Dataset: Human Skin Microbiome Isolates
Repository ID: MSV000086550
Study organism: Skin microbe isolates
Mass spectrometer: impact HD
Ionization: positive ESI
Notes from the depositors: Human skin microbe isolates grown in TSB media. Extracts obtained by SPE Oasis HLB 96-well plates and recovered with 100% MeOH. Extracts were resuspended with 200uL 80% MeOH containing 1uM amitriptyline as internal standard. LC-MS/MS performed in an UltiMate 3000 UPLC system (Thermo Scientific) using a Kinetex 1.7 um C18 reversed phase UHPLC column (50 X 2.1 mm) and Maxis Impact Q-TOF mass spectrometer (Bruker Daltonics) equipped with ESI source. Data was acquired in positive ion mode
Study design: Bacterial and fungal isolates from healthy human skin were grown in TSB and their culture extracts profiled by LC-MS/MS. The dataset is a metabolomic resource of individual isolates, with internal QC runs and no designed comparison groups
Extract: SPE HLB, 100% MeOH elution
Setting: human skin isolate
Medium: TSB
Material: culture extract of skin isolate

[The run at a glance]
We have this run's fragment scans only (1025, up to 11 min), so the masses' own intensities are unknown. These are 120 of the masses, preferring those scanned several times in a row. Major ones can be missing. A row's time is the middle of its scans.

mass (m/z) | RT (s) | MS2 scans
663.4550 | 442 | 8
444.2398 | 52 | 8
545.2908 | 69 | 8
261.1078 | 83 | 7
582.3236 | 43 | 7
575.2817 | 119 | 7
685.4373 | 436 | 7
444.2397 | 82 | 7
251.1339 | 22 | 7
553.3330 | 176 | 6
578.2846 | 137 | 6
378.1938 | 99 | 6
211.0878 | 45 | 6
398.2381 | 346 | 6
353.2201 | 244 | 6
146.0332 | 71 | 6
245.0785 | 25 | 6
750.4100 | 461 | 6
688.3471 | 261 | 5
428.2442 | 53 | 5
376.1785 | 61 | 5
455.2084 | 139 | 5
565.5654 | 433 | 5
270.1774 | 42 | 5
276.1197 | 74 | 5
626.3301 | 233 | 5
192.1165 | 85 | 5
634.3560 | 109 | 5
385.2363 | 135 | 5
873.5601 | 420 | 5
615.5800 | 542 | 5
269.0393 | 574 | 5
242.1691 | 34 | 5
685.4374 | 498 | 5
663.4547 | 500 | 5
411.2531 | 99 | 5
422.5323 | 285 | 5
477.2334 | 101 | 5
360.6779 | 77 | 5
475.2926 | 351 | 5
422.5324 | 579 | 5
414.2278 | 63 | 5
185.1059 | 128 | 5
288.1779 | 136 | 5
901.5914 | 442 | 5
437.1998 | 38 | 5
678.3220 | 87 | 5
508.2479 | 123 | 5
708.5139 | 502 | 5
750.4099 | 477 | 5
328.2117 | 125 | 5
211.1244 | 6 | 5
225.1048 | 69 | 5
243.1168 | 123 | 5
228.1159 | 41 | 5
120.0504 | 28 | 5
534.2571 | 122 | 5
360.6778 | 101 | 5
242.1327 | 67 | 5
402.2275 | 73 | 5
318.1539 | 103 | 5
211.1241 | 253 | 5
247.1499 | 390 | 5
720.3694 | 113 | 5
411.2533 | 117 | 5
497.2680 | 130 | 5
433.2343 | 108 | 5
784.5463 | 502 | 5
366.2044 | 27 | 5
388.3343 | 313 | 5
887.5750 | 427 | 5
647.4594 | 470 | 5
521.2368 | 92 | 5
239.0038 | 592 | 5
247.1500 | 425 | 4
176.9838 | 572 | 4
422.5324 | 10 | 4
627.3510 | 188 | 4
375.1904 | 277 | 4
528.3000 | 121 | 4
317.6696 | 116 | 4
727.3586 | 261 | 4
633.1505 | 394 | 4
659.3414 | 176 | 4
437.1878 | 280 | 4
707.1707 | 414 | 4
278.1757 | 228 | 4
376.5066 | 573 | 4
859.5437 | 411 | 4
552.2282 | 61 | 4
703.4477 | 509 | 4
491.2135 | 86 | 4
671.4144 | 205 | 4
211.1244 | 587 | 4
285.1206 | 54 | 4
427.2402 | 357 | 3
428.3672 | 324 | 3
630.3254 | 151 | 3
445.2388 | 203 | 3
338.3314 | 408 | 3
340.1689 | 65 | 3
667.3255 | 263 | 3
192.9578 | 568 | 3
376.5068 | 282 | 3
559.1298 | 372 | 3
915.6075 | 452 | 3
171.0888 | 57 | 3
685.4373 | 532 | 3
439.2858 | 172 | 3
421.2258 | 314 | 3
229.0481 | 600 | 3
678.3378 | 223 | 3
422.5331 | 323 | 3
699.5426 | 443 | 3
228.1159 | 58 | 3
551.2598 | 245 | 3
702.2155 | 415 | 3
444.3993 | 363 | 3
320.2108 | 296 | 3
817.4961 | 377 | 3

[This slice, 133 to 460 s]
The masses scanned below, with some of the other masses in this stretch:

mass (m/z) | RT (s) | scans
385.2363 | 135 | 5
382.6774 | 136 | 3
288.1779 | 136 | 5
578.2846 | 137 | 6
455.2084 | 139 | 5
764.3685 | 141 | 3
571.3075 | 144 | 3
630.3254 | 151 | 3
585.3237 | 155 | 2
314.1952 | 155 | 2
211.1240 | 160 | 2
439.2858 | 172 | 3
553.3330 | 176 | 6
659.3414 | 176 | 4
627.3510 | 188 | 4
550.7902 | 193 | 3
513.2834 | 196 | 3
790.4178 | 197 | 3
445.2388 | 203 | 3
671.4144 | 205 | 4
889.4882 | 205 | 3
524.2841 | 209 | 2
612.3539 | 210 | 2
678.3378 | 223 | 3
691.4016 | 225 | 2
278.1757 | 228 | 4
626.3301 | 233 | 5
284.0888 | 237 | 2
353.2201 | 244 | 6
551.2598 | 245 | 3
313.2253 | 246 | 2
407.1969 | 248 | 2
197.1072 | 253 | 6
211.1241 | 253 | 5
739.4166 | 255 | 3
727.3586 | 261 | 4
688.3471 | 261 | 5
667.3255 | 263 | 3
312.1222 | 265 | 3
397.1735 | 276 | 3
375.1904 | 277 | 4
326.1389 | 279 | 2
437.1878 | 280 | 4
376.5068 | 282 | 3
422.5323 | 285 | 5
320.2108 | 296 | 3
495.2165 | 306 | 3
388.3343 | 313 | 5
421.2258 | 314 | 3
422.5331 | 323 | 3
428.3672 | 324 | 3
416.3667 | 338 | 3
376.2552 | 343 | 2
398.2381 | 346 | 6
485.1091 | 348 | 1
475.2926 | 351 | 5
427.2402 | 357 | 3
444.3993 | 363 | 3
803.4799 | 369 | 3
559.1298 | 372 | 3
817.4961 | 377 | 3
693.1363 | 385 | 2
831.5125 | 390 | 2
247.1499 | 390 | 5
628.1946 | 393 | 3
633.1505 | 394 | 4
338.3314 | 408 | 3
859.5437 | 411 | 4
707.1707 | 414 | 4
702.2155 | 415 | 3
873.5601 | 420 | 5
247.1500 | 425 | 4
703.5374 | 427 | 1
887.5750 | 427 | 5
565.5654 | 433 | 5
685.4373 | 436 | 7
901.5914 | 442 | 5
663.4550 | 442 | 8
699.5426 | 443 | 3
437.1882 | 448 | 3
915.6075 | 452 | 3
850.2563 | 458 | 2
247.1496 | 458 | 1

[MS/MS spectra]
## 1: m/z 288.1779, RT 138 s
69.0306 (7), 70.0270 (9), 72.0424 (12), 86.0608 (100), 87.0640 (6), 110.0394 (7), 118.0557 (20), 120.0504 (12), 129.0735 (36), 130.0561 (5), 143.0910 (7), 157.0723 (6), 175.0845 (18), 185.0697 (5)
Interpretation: Reads as magnesium adduct ion (MgC11H26N3O4+).

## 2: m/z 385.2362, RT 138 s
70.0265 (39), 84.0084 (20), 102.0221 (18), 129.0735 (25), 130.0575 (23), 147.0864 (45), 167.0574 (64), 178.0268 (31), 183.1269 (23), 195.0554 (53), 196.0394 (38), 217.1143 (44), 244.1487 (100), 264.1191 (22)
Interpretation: By mass alone: 84.0084 C3H2NO2+. No confident formula. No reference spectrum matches.

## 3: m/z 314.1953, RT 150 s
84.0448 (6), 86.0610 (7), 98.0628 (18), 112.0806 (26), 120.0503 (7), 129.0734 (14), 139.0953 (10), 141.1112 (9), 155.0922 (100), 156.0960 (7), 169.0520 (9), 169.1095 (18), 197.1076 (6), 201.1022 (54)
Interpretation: By mass alone: 155.0922 C6H11N4O+, 84.0448 C4H6NO+. No confident formula. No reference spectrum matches.

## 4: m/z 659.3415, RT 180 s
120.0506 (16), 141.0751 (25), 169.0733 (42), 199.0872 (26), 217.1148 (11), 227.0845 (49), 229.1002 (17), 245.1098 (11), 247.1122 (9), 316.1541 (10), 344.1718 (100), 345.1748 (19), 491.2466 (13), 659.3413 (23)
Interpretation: Ion formula probably C32H47N6O9+. This spectrum alone may not be enough to confirm it.
Candidates for C32H46N6O9 [M+H]+, with the chance of each: CC(N)C(=O)N1CCCC1C(=O)NC(Cc1ccccc1)C(=O)N1CCCC1C(=O)NC(CCC(=O)O)C(=O)NC(C(=O)O)C(C)C (in silico): 0.15; other: 0.85
Assigned peaks: m/z 169.0733 C8H11NO3+•; m/z 199.0872 C12H11N2O+; m/z 227.0845 C18H11+; m/z 229.1002 C18H13+; m/z 245.1098 C5H17N4O7+; m/z 247.1122 C18H15O+; m/z 316.1541 C18H22NO4+; m/z 344.1718 C17H22N5O3+; m/z 491.2466 C19H35N6O9+; m/z 659.3413 C32H47N6O9+ (precursor)

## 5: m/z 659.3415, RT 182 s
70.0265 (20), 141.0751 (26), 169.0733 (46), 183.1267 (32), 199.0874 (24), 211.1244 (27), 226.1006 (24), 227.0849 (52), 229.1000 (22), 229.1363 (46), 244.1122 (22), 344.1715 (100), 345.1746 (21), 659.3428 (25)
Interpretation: Ion formula probably C32H47N6O9+. This spectrum alone may not be enough to confirm it.
Candidates for C32H46N6O9 [M+H]+, with the chance of each: CC(N)C(=O)N1CCCC1C(=O)NC(Cc1ccccc1)C(=O)N1CCCC1C(=O)NC(CCC(=O)O)C(=O)NC(C(=O)O)C(C)C (in silico): 0.17; other: 0.83
Assigned peaks: m/z 169.0733 C8H11NO3+•; m/z 199.0874 C12H11N2O+; m/z 227.0849 C18H11+; m/z 244.1122 C18H14N+; m/z 659.3428 C32H47N6O9+ (precursor)

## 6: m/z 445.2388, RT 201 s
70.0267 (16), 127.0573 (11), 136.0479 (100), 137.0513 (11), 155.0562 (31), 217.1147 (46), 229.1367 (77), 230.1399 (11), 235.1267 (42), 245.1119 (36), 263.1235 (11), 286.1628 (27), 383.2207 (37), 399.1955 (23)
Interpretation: Reads as magnesium adduct ion (MgC17H38N2O8Na+).

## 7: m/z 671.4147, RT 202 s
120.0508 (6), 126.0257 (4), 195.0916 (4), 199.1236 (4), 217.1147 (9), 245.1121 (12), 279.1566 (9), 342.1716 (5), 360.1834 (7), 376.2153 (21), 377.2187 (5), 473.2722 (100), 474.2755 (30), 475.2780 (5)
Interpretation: Ion formula probably C35H55N6O7+. This spectrum alone may not be enough to confirm it.
Assigned peaks: m/z 195.0916 C13H11N2+; m/z 245.1121 C8H15N5O4+•; m/z 279.1566 C12H19N6O2+; m/z 342.1716 C21H20N5+; m/z 376.2153 C24H28N2O2+•; m/z 473.2722 C20H37N6O7+

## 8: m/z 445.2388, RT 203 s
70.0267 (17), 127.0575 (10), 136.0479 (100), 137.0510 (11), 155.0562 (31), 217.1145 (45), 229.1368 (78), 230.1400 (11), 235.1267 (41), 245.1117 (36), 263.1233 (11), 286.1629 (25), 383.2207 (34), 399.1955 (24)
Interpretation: Reads as magnesium adduct ion (MgC17H38N2O8Na+).

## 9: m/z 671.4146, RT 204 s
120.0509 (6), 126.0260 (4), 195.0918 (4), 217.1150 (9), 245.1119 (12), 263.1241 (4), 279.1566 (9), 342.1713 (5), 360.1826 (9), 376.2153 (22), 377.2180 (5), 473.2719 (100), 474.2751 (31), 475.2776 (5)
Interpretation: Ion formula probably C35H55N6O7+. This spectrum alone may not be enough to confirm it.
Assigned peaks: m/z 195.0918 C13H11N2+; m/z 245.1119 C8H15N5O4+•; m/z 263.1241 C10H19N2O6+; m/z 279.1566 C12H19N6O2+; m/z 342.1713 C21H20N5+; m/z 360.1826 C21H22N5O+; m/z 376.2153 C24H28N2O2+•; m/z 473.2719 C20H37N6O7+

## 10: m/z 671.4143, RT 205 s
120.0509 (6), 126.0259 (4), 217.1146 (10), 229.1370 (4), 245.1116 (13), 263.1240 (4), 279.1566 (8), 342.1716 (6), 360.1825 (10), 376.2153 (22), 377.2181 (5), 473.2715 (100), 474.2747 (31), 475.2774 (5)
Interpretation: Ion formula probably C35H55N6O7+. This spectrum alone may not be enough to confirm it.
Assigned peaks: m/z 245.1116 C8H15N5O4+•; m/z 263.1240 C10H19N2O6+; m/z 279.1566 C12H19N6O2+; m/z 342.1716 C21H20N5+; m/z 360.1825 C21H22N5O+; m/z 376.2153 C24H28N2O2+•; m/z 473.2715 C20H37N6O7+

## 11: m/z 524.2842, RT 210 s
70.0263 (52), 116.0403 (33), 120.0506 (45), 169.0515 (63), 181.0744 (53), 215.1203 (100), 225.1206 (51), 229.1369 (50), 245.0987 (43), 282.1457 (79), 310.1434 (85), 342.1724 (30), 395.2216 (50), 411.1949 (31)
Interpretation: No confident formula. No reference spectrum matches.

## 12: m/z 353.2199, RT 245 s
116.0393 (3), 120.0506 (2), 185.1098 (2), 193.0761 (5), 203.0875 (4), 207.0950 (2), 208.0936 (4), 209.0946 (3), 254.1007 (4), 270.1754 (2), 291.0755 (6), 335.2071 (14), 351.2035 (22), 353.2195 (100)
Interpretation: Formula candidates: C17H29N4O4+ 0.21. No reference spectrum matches.

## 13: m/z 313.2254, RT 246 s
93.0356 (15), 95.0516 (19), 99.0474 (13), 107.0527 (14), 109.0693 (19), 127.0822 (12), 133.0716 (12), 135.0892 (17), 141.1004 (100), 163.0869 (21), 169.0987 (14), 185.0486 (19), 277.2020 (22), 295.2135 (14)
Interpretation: Mass differences fit H2O to 295.2135. No confident formula. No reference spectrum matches.

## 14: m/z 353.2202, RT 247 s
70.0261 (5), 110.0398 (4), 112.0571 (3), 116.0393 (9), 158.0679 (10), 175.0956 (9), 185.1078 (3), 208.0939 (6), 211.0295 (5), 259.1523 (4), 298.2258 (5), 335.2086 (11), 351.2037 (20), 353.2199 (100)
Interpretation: Mass differences fit H2O to 335.2086. No confident formula. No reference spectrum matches.

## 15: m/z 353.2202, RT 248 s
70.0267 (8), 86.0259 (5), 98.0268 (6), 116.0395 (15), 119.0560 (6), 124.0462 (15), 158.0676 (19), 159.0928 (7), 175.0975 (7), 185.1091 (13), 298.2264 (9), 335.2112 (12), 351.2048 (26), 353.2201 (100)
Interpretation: No confident formula. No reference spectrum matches.

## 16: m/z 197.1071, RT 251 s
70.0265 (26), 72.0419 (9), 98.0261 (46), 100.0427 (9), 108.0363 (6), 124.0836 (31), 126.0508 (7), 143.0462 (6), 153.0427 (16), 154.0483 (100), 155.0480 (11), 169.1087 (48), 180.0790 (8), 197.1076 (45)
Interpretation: No confident formula. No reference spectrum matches.

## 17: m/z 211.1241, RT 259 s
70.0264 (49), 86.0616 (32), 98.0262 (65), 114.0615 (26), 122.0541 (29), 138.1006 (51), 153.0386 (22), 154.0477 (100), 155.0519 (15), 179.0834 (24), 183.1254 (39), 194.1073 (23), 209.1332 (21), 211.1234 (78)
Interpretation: No confident formula. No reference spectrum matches.

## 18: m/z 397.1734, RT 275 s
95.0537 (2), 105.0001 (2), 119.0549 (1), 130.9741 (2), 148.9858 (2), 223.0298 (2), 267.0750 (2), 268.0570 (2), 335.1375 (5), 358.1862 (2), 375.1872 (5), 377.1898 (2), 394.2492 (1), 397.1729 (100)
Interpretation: Ion formula probably C20H26N2NaO5+. A better scan would help confirm this.

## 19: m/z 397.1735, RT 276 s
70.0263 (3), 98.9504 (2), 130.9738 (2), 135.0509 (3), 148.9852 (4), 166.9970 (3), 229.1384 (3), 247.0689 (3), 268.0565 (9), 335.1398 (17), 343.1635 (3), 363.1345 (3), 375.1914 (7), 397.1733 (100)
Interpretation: Ion formula probably C20H26N2NaO5+. A better scan would help confirm this.

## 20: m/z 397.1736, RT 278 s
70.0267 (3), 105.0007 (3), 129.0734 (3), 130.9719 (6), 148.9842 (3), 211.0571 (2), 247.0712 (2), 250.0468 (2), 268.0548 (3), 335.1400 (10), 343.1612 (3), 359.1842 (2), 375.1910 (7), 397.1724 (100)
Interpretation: Ion formula probably C20H26N2NaO5+. A better scan would help confirm this.

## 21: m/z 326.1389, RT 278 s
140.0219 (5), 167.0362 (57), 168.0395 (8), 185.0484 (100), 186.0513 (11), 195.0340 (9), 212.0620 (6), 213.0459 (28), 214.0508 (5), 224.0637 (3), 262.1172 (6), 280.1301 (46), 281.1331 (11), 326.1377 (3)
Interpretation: C19H20NO4+; most likely C19H19NO4 as [M+H]+. No structure assigned.

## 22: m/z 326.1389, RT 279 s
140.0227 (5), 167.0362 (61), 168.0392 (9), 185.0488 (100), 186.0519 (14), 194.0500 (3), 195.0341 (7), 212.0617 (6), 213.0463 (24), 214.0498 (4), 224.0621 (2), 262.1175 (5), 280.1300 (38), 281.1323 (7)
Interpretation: C19H20NO4+; most likely C19H19NO4 as [M+H]+. No structure assigned.

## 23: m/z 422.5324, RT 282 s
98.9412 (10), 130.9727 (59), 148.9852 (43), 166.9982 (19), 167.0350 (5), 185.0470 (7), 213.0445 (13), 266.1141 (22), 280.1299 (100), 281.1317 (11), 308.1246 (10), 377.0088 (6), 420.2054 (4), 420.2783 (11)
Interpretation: Likely inorganic or metal-containing ion. A better scan would help confirm this.

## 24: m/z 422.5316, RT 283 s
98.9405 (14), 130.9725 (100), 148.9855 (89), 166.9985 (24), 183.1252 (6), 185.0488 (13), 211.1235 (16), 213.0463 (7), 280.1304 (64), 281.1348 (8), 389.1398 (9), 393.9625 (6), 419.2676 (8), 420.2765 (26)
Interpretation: Likely inorganic or metal-containing ion.

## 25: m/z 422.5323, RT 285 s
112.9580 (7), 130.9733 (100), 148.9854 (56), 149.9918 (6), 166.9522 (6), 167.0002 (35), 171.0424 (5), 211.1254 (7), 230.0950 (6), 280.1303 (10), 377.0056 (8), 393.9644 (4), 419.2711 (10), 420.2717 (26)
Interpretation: Likely inorganic or metal-containing ion.

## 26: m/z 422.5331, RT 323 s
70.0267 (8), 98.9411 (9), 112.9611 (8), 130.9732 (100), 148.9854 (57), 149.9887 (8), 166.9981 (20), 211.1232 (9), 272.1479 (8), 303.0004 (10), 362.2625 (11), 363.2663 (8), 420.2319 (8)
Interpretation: Likely inorganic or metal-containing ion.

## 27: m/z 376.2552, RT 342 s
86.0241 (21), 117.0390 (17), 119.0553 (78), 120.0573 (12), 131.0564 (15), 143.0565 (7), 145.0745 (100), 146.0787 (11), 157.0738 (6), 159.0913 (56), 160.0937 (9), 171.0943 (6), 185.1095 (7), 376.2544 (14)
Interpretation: By mass alone: 159.0913 C10H11N2+, 86.0241 C3H4NO2+. Often a marker: 159.0913 (tryptophan immonium); isomers are possible. No confident formula. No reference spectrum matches.

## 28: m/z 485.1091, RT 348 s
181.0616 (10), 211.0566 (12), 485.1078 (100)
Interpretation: Likely siloxane background ion. A better scan would help confirm this.

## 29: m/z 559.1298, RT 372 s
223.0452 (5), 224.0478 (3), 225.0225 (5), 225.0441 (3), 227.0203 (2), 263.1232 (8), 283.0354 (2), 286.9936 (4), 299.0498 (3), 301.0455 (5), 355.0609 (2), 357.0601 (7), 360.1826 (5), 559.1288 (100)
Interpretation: Ion formula probably C26H25ClN6NaO3S+. A better scan would help confirm this.
Candidates for C26H25ClN6O3S [M+Na]+, with the chance of each: N#CCCN(C1CCCC1)S(=O)(=O)c1ccc(Nc2ncc3c(n2)-c2ccc(Cl)cc2NC(=O)C3)cc1: 0.08; [C-]#[N+]CCN(C1CCCC1)S(=O)(=O)c1ccc(Nc2ncc3c(n2)-c2ccc(Cl)cc2NC(=O)C3)cc1: 0.03; other: 0.89
Assigned peaks: m/z 360.1826 C21H22N5O+; m/z 559.1288 C26H25ClN6NaO3S+ (precursor)

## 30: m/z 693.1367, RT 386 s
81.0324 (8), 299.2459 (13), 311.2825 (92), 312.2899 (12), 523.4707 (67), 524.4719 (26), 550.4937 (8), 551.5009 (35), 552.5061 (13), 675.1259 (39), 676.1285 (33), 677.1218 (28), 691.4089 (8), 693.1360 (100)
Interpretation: Mass differences fit H2O to 675.1259. No confident formula. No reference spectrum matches.

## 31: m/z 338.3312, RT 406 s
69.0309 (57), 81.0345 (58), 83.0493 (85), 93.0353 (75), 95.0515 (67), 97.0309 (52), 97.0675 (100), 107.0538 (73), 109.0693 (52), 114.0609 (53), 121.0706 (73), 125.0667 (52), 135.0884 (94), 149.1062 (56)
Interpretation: By mass alone: 83.0493 C5H7O+. No confident formula. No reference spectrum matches.

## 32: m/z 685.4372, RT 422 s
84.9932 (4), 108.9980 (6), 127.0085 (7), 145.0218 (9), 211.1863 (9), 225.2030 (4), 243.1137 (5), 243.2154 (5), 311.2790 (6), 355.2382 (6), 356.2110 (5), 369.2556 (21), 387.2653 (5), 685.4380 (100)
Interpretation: Ion formula probably C37H67O7P2+. A better scan would help confirm this.

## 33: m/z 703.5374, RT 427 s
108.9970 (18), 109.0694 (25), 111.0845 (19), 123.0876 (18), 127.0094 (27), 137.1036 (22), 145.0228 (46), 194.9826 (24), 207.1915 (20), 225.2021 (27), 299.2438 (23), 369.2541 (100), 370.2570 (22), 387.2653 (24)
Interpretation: No confident formula. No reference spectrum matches.

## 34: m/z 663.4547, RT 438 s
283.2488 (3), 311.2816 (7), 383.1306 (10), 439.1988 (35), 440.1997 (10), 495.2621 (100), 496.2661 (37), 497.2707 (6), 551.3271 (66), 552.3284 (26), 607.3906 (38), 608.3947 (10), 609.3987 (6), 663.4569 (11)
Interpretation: Ion formula C42H64O4P+; adduct and structure open. A better scan would help confirm this.

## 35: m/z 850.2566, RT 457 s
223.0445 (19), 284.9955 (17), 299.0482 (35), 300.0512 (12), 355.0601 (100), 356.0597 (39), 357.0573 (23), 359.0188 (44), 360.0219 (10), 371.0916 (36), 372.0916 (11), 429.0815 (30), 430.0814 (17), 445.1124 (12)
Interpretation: Ion formula probably C42H44NO18+. Another ion of the same compound would help confirm this.
Assigned peaks: m/z 223.0445 C7H11O8+; m/z 284.9955 C6H7NO12+•; m/z 356.0597 C11H16O13+•; m/z 371.0916 C23H15O5+; m/z 372.0916 C15H18NO10+; m/z 429.0815 C21H17O10+; m/z 430.0814 C13H20NO15+; m/z 445.1124 C22H21O10+

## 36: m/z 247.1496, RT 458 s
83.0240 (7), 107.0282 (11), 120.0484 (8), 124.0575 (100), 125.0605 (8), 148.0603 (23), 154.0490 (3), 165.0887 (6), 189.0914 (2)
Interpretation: No confident formula. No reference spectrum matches.

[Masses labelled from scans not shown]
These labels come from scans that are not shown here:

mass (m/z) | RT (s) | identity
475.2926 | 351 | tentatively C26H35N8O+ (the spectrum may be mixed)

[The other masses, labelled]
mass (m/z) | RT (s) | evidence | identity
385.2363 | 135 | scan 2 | unassigned
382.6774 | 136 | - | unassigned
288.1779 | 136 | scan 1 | probably a magnesium adduct ion
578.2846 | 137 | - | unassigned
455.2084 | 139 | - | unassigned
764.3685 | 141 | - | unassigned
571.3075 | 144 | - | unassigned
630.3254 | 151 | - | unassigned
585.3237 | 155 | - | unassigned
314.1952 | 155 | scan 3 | unassigned
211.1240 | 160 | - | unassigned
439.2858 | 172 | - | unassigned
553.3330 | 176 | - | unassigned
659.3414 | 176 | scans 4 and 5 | tentatively C32H47N6O9+
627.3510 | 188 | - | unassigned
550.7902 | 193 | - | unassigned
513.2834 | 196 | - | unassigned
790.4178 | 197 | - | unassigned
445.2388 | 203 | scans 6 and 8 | probably a magnesium adduct ion
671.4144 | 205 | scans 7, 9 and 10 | tentatively C35H55N6O7+
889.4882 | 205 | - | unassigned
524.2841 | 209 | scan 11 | unassigned
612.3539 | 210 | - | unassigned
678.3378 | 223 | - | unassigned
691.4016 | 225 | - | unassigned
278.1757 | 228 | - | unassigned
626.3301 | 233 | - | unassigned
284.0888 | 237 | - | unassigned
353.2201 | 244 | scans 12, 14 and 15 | unassigned
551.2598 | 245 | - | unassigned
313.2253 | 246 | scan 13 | unassigned
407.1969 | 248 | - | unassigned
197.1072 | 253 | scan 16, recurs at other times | unassigned (perhaps background, or a peak's tail)
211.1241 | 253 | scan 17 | unassigned
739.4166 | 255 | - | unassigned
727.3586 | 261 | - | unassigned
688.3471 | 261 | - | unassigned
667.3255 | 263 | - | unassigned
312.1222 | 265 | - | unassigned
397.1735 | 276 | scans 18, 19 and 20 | tentatively C20H26N2NaO5+
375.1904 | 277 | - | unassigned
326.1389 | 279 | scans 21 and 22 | probably C19H19NO4 [M+H]+
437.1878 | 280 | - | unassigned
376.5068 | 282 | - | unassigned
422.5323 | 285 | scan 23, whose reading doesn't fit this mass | unassigned
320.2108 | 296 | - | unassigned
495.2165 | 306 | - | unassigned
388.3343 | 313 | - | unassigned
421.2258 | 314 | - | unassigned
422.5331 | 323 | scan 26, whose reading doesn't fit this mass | unassigned
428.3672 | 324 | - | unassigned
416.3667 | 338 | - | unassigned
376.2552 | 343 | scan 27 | unassigned
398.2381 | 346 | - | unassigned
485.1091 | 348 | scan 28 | probably a siloxane background ion
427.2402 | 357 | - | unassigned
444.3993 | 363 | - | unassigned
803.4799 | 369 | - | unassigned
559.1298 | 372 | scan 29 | tentatively C26H25ClN6NaO3S+
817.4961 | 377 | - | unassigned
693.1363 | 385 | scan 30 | unassigned
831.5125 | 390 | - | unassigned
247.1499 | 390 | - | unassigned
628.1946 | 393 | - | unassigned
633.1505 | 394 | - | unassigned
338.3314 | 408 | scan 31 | unassigned
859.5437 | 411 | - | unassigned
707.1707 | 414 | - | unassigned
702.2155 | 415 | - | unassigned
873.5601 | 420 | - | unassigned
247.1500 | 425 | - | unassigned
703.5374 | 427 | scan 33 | unassigned
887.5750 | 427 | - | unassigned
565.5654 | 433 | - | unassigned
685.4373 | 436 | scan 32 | tentatively C37H67O7P2+
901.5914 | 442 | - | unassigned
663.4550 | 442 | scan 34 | probably C42H64O4P+
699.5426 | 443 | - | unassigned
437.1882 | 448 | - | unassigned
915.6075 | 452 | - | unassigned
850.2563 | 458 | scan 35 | tentatively C42H44NO18+
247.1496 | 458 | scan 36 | unassigned